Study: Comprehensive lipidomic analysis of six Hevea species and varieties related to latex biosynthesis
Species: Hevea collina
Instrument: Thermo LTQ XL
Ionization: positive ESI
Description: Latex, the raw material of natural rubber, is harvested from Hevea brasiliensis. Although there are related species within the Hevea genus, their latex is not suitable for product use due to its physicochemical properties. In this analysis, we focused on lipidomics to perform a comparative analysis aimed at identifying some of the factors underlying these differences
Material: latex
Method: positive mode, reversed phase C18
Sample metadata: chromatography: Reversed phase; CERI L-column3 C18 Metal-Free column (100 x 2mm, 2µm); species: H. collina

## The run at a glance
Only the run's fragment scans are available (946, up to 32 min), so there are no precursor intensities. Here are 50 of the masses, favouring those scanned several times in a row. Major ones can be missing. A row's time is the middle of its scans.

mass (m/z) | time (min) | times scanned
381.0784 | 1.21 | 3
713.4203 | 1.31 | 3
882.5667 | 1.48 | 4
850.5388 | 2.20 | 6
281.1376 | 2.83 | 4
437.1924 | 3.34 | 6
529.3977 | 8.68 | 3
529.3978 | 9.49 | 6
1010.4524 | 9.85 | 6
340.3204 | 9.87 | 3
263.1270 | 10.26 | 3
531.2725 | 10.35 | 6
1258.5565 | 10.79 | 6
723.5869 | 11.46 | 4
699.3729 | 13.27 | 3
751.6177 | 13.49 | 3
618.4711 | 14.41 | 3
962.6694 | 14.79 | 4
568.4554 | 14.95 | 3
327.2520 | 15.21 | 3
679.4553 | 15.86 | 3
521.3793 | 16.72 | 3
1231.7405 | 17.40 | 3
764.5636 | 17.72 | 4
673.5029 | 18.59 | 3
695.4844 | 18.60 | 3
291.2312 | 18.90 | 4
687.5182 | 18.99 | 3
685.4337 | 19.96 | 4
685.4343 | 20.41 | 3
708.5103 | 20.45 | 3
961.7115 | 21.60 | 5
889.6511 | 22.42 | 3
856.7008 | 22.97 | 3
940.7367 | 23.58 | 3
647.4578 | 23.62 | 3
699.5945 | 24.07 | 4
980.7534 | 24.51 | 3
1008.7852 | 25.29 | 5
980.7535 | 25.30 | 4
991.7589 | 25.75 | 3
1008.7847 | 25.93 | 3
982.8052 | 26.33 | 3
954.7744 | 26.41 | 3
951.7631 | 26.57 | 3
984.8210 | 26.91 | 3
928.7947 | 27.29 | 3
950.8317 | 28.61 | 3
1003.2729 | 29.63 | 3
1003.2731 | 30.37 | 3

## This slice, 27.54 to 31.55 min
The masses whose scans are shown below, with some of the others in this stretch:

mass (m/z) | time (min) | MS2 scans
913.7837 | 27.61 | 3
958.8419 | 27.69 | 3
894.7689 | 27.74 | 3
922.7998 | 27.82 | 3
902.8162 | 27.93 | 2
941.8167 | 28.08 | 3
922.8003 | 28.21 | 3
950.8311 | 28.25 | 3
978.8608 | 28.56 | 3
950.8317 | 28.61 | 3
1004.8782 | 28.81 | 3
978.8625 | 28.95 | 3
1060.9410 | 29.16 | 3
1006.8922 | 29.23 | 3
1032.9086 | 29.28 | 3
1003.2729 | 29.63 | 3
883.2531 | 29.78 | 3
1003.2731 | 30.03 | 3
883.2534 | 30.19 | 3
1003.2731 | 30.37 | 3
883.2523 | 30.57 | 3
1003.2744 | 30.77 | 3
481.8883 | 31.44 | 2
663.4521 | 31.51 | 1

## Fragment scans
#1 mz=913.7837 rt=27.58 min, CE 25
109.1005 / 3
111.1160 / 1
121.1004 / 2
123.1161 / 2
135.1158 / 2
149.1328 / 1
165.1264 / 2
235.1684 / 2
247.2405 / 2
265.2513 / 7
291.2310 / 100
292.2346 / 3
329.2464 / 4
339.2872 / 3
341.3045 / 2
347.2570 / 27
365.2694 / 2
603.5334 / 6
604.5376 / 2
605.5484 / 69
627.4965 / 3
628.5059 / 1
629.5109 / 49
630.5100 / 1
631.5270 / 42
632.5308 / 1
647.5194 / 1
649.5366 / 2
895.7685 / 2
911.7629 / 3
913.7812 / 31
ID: Likely formula C58H104O7 ([M+H]+, ion C58H105O7+).
Candidates for C58H104O7 [M+H]+, with the chance of each: CCCCCCCCC=CCCCCCCCC(=O)OC(COC(=O)CCCCCCCCCCCCCCCCC)COC(=O)CCCCCCCCc1oc(CCCCC)cc1C (in silico), p=15%; not listed, p=85%
Peak assignments: 913.7812: C58H105O7+ precursor; 631.5270: C40H71O5+; 629.5109: C40H69O5+; 605.5484: C39H73O4+; 603.5334: C39H71O4+; 347.2570: C22H35O3+; 329.2464: C22H33O2+; 291.2310: C19H31O2+; 265.2513: C18H33O+

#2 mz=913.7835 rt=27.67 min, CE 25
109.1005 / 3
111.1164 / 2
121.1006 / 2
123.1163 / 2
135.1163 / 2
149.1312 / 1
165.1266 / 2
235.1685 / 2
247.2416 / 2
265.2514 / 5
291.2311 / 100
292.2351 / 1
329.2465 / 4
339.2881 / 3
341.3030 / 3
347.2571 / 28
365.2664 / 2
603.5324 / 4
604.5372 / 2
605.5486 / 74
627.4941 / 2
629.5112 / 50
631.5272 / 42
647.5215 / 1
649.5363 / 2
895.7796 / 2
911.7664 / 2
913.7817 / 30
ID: Likely formula C58H104O7 ([M+H]+, ion C58H105O7+).
Candidates for C58H104O7 [M+H]+, with the chance of each: CCCCCCCCC=CCCCCCCCC(=O)OC(COC(=O)CCCCCCCCCCCCCCCCC)COC(=O)CCCCCCCCc1oc(CCCCC)cc1C (in silico), p=15%; not listed, p=85%
Peak assignments: 913.7817: C58H105O7+ precursor; 631.5272: C40H71O5+; 629.5112: C40H69O5+; 605.5486: C39H73O4+; 347.2571: C22H35O3+; 329.2465: C22H33O2+; 291.2311: C19H31O2+; 265.2514: C18H33O+

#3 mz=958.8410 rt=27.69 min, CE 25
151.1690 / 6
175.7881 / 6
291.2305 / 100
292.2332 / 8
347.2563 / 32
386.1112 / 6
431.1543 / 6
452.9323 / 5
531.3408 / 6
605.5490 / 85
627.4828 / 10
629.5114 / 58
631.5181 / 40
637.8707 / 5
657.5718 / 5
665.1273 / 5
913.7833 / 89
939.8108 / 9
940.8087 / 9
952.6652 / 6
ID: Best ion formula, uncertain: C60H112NO7+.
Peak assignments: 913.7833: C58H105O7+ loss of C2H7N; 629.5114: C40H69O5+; 605.5490: C39H73O4+; 347.2563: C22H35O3+; 291.2305: C19H31O2+

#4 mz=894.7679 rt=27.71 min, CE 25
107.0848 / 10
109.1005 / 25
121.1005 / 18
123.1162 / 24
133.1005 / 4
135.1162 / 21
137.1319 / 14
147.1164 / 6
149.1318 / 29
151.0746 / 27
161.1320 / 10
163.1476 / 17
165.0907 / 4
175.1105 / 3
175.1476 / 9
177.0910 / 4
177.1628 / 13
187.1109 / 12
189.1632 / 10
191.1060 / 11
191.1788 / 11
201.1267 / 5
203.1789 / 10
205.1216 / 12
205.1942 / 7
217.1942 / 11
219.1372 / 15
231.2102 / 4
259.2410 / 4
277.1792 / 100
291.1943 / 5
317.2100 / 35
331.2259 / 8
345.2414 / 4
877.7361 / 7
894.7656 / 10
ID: No confident match or formula.

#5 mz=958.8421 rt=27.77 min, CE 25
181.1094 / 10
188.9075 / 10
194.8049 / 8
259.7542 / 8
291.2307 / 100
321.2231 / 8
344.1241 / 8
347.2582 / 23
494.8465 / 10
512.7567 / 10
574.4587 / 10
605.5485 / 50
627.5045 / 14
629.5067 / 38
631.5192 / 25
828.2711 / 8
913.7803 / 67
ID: Best ion formula, uncertain: C60H112NO7+.
Peak assignments: 913.7803: C58H105O7+ loss of C2H7N; 605.5485: C39H73O4+; 347.2582: C25H33N+•; 291.2307: C19H31O2+

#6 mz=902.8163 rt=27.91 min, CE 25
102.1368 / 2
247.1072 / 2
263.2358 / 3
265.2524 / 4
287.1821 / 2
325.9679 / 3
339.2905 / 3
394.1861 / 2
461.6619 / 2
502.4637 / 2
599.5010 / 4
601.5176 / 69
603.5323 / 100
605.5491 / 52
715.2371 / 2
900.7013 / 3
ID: Lipid: TG 54:3 (C57H104O6, [M+NH4]+). Sum composition; the individual chains are not resolved.
Peak assignments: 605.5491: C39H73O4+; 603.5323: C39H71O4+; 601.5176: C39H69O4+

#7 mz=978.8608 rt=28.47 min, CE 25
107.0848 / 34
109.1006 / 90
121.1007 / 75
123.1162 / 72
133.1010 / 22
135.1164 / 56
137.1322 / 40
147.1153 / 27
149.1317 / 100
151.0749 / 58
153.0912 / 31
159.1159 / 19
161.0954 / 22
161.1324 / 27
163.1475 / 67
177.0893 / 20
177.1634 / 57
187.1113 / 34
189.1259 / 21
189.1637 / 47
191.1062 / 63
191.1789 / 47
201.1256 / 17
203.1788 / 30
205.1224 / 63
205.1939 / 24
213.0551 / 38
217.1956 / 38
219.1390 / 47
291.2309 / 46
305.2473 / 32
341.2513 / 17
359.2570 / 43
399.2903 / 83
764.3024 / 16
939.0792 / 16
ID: Not annotated.

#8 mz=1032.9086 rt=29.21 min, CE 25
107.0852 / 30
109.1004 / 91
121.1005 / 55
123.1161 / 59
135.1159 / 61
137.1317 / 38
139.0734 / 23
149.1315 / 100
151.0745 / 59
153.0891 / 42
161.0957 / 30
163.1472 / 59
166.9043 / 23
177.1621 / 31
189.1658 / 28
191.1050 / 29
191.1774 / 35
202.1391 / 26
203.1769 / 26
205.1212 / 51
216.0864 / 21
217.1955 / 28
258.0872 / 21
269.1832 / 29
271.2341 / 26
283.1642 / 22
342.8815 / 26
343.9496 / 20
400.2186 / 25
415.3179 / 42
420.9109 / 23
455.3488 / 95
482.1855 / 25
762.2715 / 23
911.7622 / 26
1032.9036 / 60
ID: Not annotated.

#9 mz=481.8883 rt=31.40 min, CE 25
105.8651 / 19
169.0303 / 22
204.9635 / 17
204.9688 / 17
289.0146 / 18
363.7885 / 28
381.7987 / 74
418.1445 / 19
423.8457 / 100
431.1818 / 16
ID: Likely inorganic or metal-containing ion.

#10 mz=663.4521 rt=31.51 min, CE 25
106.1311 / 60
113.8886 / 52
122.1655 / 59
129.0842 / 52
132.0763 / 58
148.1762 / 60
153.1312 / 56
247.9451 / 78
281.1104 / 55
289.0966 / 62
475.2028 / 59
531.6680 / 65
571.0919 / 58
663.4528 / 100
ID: Best ion formula, uncertain: C42H64O4P+. This scan alone may not settle the call. Much of the strong signal is not assigned to this ion.

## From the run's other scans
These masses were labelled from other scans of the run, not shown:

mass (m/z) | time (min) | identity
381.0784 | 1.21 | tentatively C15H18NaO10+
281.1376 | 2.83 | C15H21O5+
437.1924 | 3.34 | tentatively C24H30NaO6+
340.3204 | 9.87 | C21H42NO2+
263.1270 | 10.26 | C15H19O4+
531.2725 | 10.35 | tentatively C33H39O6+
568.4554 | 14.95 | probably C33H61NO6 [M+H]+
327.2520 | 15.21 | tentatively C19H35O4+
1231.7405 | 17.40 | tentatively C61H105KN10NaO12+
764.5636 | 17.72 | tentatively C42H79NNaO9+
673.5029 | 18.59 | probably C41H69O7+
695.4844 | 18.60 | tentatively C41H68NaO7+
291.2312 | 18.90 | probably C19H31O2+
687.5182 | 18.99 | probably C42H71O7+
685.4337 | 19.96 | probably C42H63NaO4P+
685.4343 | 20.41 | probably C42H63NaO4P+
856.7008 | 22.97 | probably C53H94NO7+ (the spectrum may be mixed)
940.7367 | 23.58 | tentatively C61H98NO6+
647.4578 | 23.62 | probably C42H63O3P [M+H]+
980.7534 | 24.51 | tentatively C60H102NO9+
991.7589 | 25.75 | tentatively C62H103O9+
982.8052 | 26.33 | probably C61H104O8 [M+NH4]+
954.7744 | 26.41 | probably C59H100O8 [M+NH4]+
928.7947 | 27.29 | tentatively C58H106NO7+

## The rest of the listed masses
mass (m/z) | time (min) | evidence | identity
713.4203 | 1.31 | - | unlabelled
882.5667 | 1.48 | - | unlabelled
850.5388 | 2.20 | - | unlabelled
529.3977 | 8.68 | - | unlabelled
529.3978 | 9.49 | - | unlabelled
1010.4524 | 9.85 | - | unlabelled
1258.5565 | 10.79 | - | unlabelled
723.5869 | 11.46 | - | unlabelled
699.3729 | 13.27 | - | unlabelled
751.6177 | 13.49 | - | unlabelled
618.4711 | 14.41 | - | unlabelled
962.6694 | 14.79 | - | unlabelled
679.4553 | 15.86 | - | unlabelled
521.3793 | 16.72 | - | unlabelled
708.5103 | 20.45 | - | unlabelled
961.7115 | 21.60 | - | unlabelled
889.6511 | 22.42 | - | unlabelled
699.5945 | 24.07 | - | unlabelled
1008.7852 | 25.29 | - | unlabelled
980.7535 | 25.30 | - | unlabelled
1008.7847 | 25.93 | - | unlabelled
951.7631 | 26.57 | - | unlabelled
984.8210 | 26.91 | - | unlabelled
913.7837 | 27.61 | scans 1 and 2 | probably C58H104O7 [M+H]+
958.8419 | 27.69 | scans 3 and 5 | tentatively C60H112NO7+
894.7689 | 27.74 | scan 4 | unlabelled
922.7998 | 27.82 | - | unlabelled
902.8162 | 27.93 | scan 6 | TG 54:3, C57H104O6 [M+NH4]+
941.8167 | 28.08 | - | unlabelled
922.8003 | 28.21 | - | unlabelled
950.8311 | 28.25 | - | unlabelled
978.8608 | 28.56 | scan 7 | unlabelled
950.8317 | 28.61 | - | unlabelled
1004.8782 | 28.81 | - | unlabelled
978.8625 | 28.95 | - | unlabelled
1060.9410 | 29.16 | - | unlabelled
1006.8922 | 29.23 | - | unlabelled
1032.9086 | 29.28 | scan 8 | unlabelled
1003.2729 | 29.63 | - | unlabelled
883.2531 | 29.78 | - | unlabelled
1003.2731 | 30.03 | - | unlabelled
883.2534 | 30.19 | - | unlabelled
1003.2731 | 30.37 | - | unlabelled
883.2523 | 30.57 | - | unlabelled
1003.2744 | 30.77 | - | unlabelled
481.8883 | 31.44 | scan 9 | probably an inorganic or metal-containing ion
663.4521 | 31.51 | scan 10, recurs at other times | tentatively C42H64O4P+ (the spectrum may be mixed) (perhaps background, or a peak's tail)